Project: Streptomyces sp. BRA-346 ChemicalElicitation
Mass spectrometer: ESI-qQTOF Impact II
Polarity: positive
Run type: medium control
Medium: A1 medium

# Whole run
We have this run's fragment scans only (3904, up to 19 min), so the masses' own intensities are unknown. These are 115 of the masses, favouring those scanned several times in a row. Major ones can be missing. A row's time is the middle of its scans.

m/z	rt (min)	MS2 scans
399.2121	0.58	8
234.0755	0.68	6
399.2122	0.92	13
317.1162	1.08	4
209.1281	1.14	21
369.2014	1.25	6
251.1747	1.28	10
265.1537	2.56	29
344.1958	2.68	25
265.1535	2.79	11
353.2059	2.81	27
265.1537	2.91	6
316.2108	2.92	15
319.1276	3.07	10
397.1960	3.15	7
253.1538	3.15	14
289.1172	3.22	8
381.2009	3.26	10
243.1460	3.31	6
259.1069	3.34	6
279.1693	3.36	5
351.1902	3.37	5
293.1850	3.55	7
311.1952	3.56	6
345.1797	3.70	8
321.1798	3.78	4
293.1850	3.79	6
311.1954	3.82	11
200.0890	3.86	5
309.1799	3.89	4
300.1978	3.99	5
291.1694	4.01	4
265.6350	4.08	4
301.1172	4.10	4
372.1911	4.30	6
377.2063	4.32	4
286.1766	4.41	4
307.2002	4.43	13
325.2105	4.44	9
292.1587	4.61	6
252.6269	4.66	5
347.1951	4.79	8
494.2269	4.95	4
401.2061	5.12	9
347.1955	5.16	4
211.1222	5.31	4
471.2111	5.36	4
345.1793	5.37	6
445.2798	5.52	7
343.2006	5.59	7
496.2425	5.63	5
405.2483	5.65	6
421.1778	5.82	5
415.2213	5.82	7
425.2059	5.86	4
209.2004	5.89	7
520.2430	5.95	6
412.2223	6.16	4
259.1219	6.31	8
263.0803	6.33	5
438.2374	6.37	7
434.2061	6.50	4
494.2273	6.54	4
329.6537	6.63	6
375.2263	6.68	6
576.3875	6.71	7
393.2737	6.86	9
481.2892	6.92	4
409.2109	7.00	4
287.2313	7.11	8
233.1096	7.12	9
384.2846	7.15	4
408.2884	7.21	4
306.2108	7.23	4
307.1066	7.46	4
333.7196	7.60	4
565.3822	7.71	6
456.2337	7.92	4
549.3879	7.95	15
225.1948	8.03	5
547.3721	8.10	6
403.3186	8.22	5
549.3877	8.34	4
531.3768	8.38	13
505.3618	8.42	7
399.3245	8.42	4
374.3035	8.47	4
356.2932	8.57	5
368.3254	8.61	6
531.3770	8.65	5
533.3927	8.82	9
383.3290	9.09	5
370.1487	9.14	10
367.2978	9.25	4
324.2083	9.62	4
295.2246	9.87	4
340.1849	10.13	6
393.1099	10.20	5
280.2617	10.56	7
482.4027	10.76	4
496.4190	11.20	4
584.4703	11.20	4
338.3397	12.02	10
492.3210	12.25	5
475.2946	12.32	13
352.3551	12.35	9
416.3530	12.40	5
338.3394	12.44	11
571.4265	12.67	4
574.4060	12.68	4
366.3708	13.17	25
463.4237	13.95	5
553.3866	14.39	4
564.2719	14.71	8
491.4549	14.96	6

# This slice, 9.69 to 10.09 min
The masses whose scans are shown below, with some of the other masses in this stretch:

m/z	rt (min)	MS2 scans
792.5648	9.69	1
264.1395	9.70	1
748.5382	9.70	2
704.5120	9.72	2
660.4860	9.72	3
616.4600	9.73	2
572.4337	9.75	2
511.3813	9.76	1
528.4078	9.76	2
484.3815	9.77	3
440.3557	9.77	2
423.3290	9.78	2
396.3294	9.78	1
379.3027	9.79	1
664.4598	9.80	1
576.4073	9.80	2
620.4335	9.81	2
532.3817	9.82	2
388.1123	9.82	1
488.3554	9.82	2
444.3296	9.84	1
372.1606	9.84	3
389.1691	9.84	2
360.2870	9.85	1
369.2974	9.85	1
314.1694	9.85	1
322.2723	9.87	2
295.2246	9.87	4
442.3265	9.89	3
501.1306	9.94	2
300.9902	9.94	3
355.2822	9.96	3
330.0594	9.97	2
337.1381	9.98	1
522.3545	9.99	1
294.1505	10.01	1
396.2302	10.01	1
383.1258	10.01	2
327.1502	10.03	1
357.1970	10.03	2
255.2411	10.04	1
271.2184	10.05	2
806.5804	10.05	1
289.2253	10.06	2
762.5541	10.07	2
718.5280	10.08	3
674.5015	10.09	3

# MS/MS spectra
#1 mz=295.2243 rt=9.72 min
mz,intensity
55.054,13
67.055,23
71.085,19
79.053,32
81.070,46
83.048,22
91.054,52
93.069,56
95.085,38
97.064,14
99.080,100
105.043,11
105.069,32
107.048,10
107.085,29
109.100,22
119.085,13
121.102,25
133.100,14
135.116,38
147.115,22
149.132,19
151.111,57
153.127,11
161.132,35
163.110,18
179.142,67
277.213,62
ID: C18H31O3+; most likely C18H30O3 as [M+H]+. No structure assigned. Estimated probability 0.92.
Peaks:
  m/z 55.054 C4H7+
  m/z 67.055 C5H7+
  m/z 71.085 C5H11+
  m/z 79.053 C6H7+
  m/z 81.070 C6H9+
  m/z 83.048 C5H7O+
  m/z 91.054 C7H7+
  m/z 93.069 C7H9+
  m/z 95.085 C7H11+
  m/z 97.064 C6H9O+
  m/z 99.080 C6H11O+
  m/z 105.069 C8H9+
  m/z 107.048 C7H7O+
  m/z 107.085 C8H11+
  m/z 109.100 C8H13+
  m/z 119.085 C9H11+
  m/z 133.100 C10H13+
  m/z 135.116 C10H15+
  m/z 147.115 C11H15+
  m/z 149.132 C11H17+
  m/z 151.111 C10H15O+
  m/z 153.127 C10H17O+
  m/z 161.132 C12H17+
  m/z 163.110 C11H15O+
  m/z 179.142 C12H19O+
  m/z 277.213 C18H29O2+ loss of H2O

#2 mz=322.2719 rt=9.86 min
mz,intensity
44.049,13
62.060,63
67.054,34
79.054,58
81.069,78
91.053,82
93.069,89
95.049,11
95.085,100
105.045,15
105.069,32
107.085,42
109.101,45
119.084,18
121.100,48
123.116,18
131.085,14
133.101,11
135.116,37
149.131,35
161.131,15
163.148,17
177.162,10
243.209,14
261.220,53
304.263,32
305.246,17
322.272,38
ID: [M+H]+ of NAE 18:3, C20H35NO2 (rule-based lipid annotation).
Peaks:
  m/z 44.049 C2H6N+
  m/z 62.060 C2H8NO+
  m/z 67.054 C5H7+
  m/z 79.054 C6H7+
  m/z 81.069 C6H9+
  m/z 91.053 C7H7+
  m/z 93.069 C7H9+
  m/z 95.049 C6H7O+
  m/z 95.085 C7H11+
  m/z 105.069 C8H9+
  m/z 107.085 C8H11+
  m/z 109.101 C8H13+
  m/z 119.084 C9H11+
  m/z 121.100 C9H13+
  m/z 123.116 C9H15+
  m/z 131.085 C10H11+
  m/z 133.101 C10H13+
  m/z 135.116 C10H15+
  m/z 149.131 C11H17+
  m/z 161.131 C12H17+
  m/z 163.148 C12H19+
  m/z 177.162 C13H21+
  m/z 243.209 C18H27+
  m/z 261.220 C18H29O+ loss of C2H7NO
  m/z 304.263 C20H34NO+ loss of H2O
  m/z 305.246 C20H33O2+ loss of NH3
  m/z 322.272 precursor

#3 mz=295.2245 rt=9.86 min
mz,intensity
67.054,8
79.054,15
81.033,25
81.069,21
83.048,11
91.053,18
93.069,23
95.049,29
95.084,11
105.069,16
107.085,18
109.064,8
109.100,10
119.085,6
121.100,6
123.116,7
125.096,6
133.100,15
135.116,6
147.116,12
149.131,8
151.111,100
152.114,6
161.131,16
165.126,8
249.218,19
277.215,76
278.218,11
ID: Tentatively the lipid FA 18:3;O (C18H30O3, [M+H]+). Estimated probability 0.55.
Peaks:
  m/z 67.054 C5H7+
  m/z 79.054 C6H7+
  m/z 81.033 C5H5O+
  m/z 81.069 C6H9+
  m/z 83.048 C5H7O+
  m/z 91.053 C7H7+
  m/z 93.069 C7H9+
  m/z 95.049 C6H7O+
  m/z 95.084 C7H11+
  m/z 105.069 C8H9+
  m/z 107.085 C8H11+
  m/z 109.064 C7H9O+
  m/z 109.100 C8H13+
  m/z 119.085 C9H11+
  m/z 121.100 C9H13+
  m/z 123.116 C9H15+
  m/z 125.096 C8H13O+
  m/z 133.100 C10H13+
  m/z 135.116 C10H15+
  m/z 147.116 C11H15+
  m/z 149.131 C11H17+
  m/z 151.111 C10H15O+
  m/z 161.131 C12H17+
  m/z 165.126 C11H17O+
  m/z 249.218 C17H29O+ loss of CH2O2
  m/z 277.215 C18H29O2+ loss of H2O

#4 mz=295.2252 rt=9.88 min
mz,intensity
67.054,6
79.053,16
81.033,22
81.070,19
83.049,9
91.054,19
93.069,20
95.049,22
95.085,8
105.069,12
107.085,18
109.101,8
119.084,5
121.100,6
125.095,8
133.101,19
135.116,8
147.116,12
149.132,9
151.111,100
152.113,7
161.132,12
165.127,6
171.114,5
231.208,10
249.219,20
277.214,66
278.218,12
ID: Probably FA 18:3;O, C18H30O3, as [M+H]+. Estimated probability 0.72.
Peaks:
  m/z 67.054 C5H7+
  m/z 79.053 C6H7+
  m/z 81.033 C5H5O+
  m/z 81.070 C6H9+
  m/z 83.049 C5H7O+
  m/z 91.054 C7H7+
  m/z 93.069 C7H9+
  m/z 95.049 C6H7O+
  m/z 95.085 C7H11+
  m/z 105.069 C8H9+
  m/z 107.085 C8H11+
  m/z 109.101 C8H13+
  m/z 119.084 C9H11+
  m/z 121.100 C9H13+
  m/z 125.095 C8H13O+
  m/z 133.101 C10H13+
  m/z 135.116 C10H15+
  m/z 147.116 C11H15+
  m/z 149.132 C11H17+
  m/z 151.111 C10H15O+
  m/z 161.132 C12H17+
  m/z 165.127 C11H17O+
  m/z 231.208 C17H27+ loss of CH2O2 + H2O
  m/z 249.219 C17H29O+ loss of CH2O2
  m/z 277.214 C18H29O2+ loss of H2O

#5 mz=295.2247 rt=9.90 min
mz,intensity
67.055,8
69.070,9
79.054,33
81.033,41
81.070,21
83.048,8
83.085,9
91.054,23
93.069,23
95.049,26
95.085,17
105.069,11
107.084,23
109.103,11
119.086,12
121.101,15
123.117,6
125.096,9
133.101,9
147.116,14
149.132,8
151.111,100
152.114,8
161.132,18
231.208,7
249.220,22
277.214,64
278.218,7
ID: Probably FA 18:3;O, C18H30O3, as [M+H]+. Estimated probability 0.71.
Peaks:
  m/z 67.055 C5H7+
  m/z 69.070 C5H9+
  m/z 79.054 C6H7+
  m/z 81.033 C5H5O+
  m/z 81.070 C6H9+
  m/z 83.048 C5H7O+
  m/z 83.085 C6H11+
  m/z 91.054 C7H7+
  m/z 93.069 C7H9+
  m/z 95.049 C6H7O+
  m/z 95.085 C7H11+
  m/z 105.069 C8H9+
  m/z 107.084 C8H11+
  m/z 119.086 C9H11+
  m/z 121.101 C9H13+
  m/z 123.117 C9H15+
  m/z 125.096 C8H13O+
  m/z 133.101 C10H13+
  m/z 147.116 C11H15+
  m/z 149.132 C11H17+
  m/z 151.111 C10H15O+
  m/z 161.132 C12H17+
  m/z 231.208 C17H27+ loss of CH2O2 + H2O
  m/z 249.220 C17H29O+ loss of CH2O2
  m/z 277.214 C18H29O2+ loss of H2O

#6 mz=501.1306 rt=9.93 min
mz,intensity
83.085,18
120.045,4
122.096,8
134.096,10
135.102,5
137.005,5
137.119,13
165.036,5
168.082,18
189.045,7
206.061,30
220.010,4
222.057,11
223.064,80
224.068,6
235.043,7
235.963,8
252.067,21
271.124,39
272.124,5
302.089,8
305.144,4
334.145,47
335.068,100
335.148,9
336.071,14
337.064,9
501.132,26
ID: Fragments with one fitting formula: 134.096 C9H12N+, 122.096 C8H12N+, 83.085 C6H11+.

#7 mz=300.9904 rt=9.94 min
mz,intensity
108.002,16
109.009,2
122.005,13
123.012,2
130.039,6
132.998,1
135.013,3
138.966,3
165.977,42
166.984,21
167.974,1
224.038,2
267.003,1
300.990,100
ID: C14H9N2S3+; most likely C14H8N2S3 as [M+H]+. No structure assigned. Estimated probability 1.00. Likely class: Benzothiazoles.
Possible structures for C14H8N2S3 [M+H]+ (probability):
  2-(1,3-benzothiazol-2-ylsulfanyl)-1,3-benzothiazole, c1ccc2sc(Sc3nc4ccccc4s3)nc2c1, p=0.33
  2-[(2-cyanophenyl)trisulfanyl]benzonitrile, N#Cc1ccccc1SSSc1ccccc1C#N, p=0.06
  something else, p=0.61
Peaks:
  m/z 122.005 C6H4NS+
  m/z 165.977 C7H4NS2+
  m/z 300.990 precursor

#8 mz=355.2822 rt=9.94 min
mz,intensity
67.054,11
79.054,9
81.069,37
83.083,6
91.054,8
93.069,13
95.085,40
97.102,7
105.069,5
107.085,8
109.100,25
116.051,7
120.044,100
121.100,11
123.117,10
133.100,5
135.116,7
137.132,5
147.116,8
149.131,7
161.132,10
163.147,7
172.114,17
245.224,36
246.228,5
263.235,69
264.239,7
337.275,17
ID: Tentative composition C21H39O4+. Estimated probability 0.84.
Peaks:
  m/z 67.054 C5H7+
  m/z 79.054 C6H7+
  m/z 81.069 C6H9+
  m/z 91.054 C7H7+
  m/z 93.069 C7H9+
  m/z 95.085 C7H11+
  m/z 97.102 C7H13+
  m/z 105.069 C8H9+
  m/z 107.085 C8H11+
  m/z 109.100 C8H13+
  m/z 121.100 C9H13+
  m/z 123.117 C9H15+
  m/z 133.100 C10H13+
  m/z 135.116 C10H15+
  m/z 137.132 C10H17+
  m/z 147.116 C11H15+
  m/z 149.131 C11H17+
  m/z 161.132 C12H17+
  m/z 163.147 C12H19+
  m/z 245.224 C18H29+
  m/z 263.235 C18H31O+ loss of C3H8O3

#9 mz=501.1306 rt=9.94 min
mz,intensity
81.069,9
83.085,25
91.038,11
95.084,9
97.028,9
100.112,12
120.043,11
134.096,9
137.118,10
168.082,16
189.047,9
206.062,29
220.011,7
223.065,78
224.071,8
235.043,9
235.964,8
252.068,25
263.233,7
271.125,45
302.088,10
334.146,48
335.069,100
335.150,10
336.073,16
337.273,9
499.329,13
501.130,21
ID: Fragments with one fitting formula: 134.096 C9H12N+, 100.112 C6H14N+, 91.038 C3H7O3+, 83.085 C6H11+, 81.069 C6H9+.

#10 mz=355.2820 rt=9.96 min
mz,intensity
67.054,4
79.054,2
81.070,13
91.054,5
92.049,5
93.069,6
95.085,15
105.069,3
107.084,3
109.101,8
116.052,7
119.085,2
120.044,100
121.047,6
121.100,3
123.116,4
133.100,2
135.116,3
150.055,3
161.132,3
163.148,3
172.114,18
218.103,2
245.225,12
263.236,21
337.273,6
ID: Tentative composition C21H39O4+. Much of the strong signal is not assigned to this ion.

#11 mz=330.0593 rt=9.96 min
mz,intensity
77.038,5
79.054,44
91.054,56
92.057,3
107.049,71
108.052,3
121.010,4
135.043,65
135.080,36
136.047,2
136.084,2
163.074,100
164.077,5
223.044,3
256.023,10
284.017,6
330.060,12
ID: Ion formula C17H16NO2S2+; adduct and structure open. Estimated probability 0.99. Likely class: Benzothiazoles.
Peaks:
  m/z 77.038 C6H5+
  m/z 79.054 C6H7+
  m/z 91.054 C7H7+
  m/z 107.049 C7H7O+
  m/z 121.010 C7H5S+
  m/z 135.043 C8H7O2+
  m/z 135.080 C9H11O+
  m/z 163.074 C10H11O2+
  m/z 256.023 C14H10NS2+ loss of C3H6O2
  m/z 284.017 C15H10NOS2+ loss of C2H6O
  m/z 330.060 precursor

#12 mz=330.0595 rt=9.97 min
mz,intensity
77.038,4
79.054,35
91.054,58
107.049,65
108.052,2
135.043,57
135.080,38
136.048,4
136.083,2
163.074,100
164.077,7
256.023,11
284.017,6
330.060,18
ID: [M+H]+ of C17H15NO2S2; best candidate, uncertain: ethyl 2-(1,3-benzothiazol-2-ylsulfanyl)-2-phenylacetate, CCOC(=O)C(Sc1nc2ccccc2s1)c1ccccc1. Estimated probability 0.67. Likely class: Benzothiazoles.
Possible structures for C17H15NO2S2 [M+H]+ (probability):
  ethyl 2-(1,3-benzothiazol-2-ylsulfanyl)-2-phenylacetate, CCOC(=O)C(Sc1nc2ccccc2s1)c1ccccc1, p=0.67
  something else, p=0.33
Peaks:
  m/z 79.054 C6H7+
  m/z 91.054 C7H7+
  m/z 107.049 C7H7O+
  m/z 135.043 C8H7O2+
  m/z 135.080 C9H11O+
  m/z 163.074 C10H11O2+
  m/z 256.023 C14H10NS2+ loss of C3H6O2
  m/z 284.017 C15H10NOS2+ loss of C2H6O
  m/z 330.060 precursor

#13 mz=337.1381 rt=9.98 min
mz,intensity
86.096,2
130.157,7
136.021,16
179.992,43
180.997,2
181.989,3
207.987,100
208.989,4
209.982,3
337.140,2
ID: C17H25N2OS2+; most likely C17H24N2OS2 as [M+H]+. No structure assigned. Estimated probability 0.87.
Possible structures for C17H24N2OS2 [M+H]+ (probability):
  2-(1,3-benzothiazol-2-ylsulfanyl)-N,N-dibutylacetamide, CCCCN(CCCC)C(=O)CSc1nc2ccccc2s1, p=0.11
  CC(C)(C)CC(C)(C)NC(=O)CSc1nc2ccccc2s1, p=0.06
  CC(C)CN(CC(C)C)C(=O)CSc1nc2ccccc2s1, p=0.05
  2-(1,3-benzothiazol-2-ylsulfanyl)-N-octylacetamide, CCCCCCCCNC(=O)CSc1nc2ccccc2s1, p=0.05
  something else, p=0.73
Peaks:
  m/z 130.157 C8H20N+
  m/z 136.021 C7H6NS+
  m/z 179.992 C8H6NS2+
  m/z 207.987 C9H6NOS2+
  m/z 337.140 precursor

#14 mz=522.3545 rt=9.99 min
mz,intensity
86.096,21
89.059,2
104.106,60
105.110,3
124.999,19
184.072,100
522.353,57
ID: [M+H]+ of LPC 18:1, C26H52NO7P (rule-based lipid annotation).
Peaks:
  m/z 86.096 C5H12N+
  m/z 104.106 C5H14NO+
  m/z 124.999 C2H6O4P+
  m/z 184.072 C5H15NO4P+
  m/z 522.353 precursor

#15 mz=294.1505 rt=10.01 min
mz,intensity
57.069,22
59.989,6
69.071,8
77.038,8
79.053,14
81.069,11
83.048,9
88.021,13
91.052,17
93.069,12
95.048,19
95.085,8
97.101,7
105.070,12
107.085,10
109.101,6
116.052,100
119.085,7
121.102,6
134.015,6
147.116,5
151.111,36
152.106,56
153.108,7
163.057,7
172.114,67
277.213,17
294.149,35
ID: C16H24NO2S+; most likely C16H23NO2S as [M+H]+. No structure assigned. Estimated probability 0.78.
Peaks:
  m/z 57.069 C4H9+
  m/z 59.989 CH2NS+
  m/z 77.038 C6H5+
  m/z 79.053 C6H7+
  m/z 81.069 C6H9+
  m/z 83.048 C5H7O+
  m/z 88.021 C3H6NS+
  m/z 93.069 C7H9+
  m/z 95.048 C6H7O+
  m/z 95.085 C7H11+
  m/z 97.101 C7H13+
  m/z 105.070 C8H9+
  m/z 107.085 C8H11+
  m/z 109.101 C8H13+
  m/z 116.052 C5H10NS+
  m/z 119.085 C9H11+
  m/z 121.102 C9H13+
  m/z 147.116 C11H15+
  m/z 151.111 C10H15O+
  m/z 152.106 C9H14NO+
  m/z 163.057 C10H11S+
  m/z 172.114 C9H18NS+
  m/z 294.149 precursor

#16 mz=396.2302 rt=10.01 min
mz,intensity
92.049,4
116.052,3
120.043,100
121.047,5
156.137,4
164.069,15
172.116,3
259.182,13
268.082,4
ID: Ranked ion formulas (unconfirmed): C20H34N3O3S+ 0.10.

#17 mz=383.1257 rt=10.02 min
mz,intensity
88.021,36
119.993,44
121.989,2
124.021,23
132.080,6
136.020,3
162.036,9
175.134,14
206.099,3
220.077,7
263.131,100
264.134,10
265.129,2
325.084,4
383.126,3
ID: Fragments with one fitting formula: 132.080 C9H10N+. Ranked ion formulas (unconfirmed): C17H23N2O6S+ 0.21.

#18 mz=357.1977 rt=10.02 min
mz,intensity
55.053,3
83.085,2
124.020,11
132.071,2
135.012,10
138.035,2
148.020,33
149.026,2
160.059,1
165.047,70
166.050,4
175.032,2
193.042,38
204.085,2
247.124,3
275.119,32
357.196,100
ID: Ranked ion formulas (unconfirmed): C21H29N2OS+ 0.44.

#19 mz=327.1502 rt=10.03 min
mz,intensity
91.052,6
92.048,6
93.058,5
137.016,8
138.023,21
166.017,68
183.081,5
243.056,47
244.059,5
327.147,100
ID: Ranked ion formulas (unconfirmed): C19H23N2OS+ 0.81. The first would be C19H22N2OS as [M+H]+. Under C19H23N2OS+: fragments: 243.056 C13H11N2OS+, 183.081 C10H15OS+, 137.016 C6H5N2S+, 92.048 C6H6N+.

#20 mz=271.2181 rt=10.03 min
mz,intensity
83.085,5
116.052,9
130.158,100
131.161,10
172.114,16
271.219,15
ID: C15H31N2S+; most likely C15H30N2S as [M+H]+. No structure assigned. Estimated probability 1.00. Likely class: Thioureas.
Possible structures for C15H30N2S [M+H]+ (probability):
  1,1-dibutyl-3-cyclohexylthiourea, CCCCN(CCCC)C(=S)NC1CCCCC1, p=0.31
  3-cyclohexyl-1,1-bis(2-methylpropyl)thiourea, CC(C)CN(CC(C)C)C(=S)NC1CCCCC1, p=0.15
  something else, p=0.54
Peaks:
  m/z 83.085 C6H11+
  m/z 116.052 C5H10NS+
  m/z 130.158 C8H20N+
  m/z 172.114 C9H18NS+ loss of C6H13N
  m/z 271.219 precursor

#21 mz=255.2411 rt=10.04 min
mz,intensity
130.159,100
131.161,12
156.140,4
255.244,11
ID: C15H31N2O+; most likely C15H30N2O as [M+H]+. No structure assigned. Estimated probability 0.99. Likely class: Organic carbonic acids and derivatives.
Possible structures for C15H30N2O [M+H]+ (probability):
  1,1-dibutyl-3-cyclohexylurea, CCCCN(CCCC)C(=O)NC1CCCCC1, p=0.12
  3-cyclohexyl-1,1-bis(2-methylpropyl)urea, CC(C)CN(CC(C)C)C(=O)NC1CCCCC1, p=0.05
  something else, p=0.83
Peaks:
  m/z 130.159 C8H20N+
  m/z 255.244 precursor

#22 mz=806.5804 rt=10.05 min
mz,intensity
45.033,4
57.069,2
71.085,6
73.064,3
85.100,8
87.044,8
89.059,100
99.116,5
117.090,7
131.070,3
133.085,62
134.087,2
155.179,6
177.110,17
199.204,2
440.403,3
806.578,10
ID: Tentatively CCCCCCCCCCCOCCOCCOCCOCCOCCOCCOCCOCCOCCOCCOCCOCCOCCOCCO or a related isomer (C39H80O15, [M+NH4]+). Estimated probability 0.50.
Peaks:
  m/z 71.085 C5H11+
  m/z 85.100 C6H13+
  m/z 87.044 C4H7O2+
  m/z 89.059 C4H9O2+
  m/z 99.116 C7H15+
  m/z 117.090 C6H13O2+
  m/z 133.085 C6H13O3+
  m/z 155.179 C11H23+
  m/z 177.110 C8H17O4+
  m/z 806.578 precursor

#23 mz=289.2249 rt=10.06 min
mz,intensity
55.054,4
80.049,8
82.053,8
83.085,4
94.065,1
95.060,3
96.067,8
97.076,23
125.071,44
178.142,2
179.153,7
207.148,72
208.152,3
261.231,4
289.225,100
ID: C18H29N2O+; most likely C18H28N2O as [M+H]+. No structure assigned. Estimated probability 0.99.
Peaks:
  m/z 55.054 C4H7+
  m/z 80.049 C5H6N+
  m/z 83.085 C6H11+
  m/z 95.060 C5H7N2+
  m/z 97.076 C5H9N2+
  m/z 125.071 C6H9N2O+
  m/z 179.153 C11H19N2+
  m/z 207.148 C12H19N2O+ loss of C6H10
  m/z 261.231 C17H29N2+ loss of CO
  m/z 289.225 precursor

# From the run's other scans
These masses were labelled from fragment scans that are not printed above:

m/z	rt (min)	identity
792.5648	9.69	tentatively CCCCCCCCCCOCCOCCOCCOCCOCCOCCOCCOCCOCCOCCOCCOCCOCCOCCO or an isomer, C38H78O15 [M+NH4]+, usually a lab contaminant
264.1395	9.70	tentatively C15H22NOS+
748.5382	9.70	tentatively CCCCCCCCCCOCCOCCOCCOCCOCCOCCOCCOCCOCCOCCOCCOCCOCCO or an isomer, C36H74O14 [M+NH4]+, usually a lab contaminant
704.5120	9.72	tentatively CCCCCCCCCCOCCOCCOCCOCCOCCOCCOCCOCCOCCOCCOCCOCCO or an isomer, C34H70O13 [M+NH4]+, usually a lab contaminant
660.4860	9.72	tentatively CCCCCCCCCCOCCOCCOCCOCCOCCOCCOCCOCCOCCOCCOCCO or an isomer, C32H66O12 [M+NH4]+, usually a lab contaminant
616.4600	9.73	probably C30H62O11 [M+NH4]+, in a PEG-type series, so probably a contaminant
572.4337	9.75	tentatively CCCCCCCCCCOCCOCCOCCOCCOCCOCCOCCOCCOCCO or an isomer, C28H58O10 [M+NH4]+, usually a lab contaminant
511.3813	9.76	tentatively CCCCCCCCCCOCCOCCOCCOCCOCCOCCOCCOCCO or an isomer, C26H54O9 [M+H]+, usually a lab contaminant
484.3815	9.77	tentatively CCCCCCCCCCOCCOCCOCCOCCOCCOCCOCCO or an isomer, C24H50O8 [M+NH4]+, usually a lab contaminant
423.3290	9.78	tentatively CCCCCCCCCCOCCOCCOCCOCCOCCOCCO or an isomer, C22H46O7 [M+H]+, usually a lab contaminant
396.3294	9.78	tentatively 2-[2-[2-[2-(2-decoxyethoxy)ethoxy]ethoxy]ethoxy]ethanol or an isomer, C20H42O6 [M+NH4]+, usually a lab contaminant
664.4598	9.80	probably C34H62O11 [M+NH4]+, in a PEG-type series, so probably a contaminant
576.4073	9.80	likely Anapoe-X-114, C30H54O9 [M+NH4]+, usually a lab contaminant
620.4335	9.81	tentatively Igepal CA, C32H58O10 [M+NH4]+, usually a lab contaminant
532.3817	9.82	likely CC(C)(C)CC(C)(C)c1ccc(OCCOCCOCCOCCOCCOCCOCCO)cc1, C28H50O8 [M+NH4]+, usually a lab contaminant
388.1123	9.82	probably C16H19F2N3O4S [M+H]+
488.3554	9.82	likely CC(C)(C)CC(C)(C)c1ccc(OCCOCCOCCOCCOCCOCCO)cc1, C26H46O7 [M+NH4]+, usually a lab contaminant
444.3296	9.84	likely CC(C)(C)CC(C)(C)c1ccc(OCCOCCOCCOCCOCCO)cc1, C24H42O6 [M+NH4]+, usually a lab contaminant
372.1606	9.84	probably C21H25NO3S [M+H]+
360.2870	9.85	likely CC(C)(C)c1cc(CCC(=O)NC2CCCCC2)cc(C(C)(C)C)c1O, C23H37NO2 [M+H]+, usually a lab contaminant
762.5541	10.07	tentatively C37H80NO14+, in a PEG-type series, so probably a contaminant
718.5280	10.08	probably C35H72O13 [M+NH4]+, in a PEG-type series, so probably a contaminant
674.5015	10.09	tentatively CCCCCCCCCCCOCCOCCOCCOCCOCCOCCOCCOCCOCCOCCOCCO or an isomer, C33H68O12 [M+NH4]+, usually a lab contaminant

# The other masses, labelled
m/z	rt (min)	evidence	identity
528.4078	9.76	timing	probably [M+NH4]+ of the molecule that gives 511.3813 (tentatively CCCCCCCCCCOCCOCCOCCOCCOCCOCCOCCOCCO or an isomer), usually a lab contaminant
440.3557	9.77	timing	probably [M+NH4]+ of the molecule that gives 423.3290 (tentatively CCCCCCCCCCOCCOCCOCCOCCOCCOCCO or an isomer), usually a lab contaminant
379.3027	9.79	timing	probably [M+H]+ of the molecule that gives 396.3294 (C20H42O6), usually a lab contaminant
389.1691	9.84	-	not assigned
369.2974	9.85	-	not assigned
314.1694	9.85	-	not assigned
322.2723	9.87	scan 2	NAE 18:3, C20H35NO2 [M+H]+
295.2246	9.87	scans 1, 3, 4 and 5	likely FA 18:3;O, C18H30O3 [M+H]+
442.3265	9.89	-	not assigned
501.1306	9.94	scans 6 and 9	not assigned
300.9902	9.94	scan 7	probably C14H8N2S3 [M+H]+
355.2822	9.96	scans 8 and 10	tentatively C21H39O4+
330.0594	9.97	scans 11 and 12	tentatively ethyl 2-(1,3-benzothiazol-2-ylsulfanyl)-2-phenylacetate, C17H15NO2S2 [M+H]+
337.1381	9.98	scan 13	probably C17H24N2OS2 [M+H]+
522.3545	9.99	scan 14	LPC 18:1, C26H52NO7P [M+H]+
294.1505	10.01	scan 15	probably C16H23NO2S [M+H]+
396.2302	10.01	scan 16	not assigned
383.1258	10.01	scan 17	not assigned
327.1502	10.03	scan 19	not assigned
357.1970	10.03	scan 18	not assigned
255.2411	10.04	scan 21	probably C15H30N2O [M+H]+
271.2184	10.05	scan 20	probably C15H30N2S [M+H]+
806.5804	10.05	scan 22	tentatively CCCCCCCCCCCOCCOCCOCCOCCOCCOCCOCCOCCOCCOCCOCCOCCOCCOCCO or an isomer, C39H80O15 [M+NH4]+, usually a lab contaminant
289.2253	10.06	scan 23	probably C18H28N2O [M+H]+

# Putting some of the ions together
- At 9.76 min, 2 masses probably come from one molecule, tentatively CCCCCCCCCCOCCOCCOCCOCCOCCOCCOCCOCCO or an isomer (C26H54O9), usually a lab contaminant: 511.3813 [M+H]+ and 528.4078 [M+NH4]+.
- At 9.78 min, 2 masses probably come from one molecule, tentatively CCCCCCCCCCOCCOCCOCCOCCOCCOCCO or an isomer (C22H46O7), usually a lab contaminant: 423.3290 [M+H]+ and 440.3557 [M+NH4]+.
- At 9.78 min, 2 masses probably come from one molecule, tentatively 2-[2-[2-[2-(2-decoxyethoxy)ethoxy]ethoxy]ethoxy]ethanol or an isomer (C20H42O6), usually a lab contaminant: 396.3294 [M+NH4]+ and 379.3027 [M+H]+.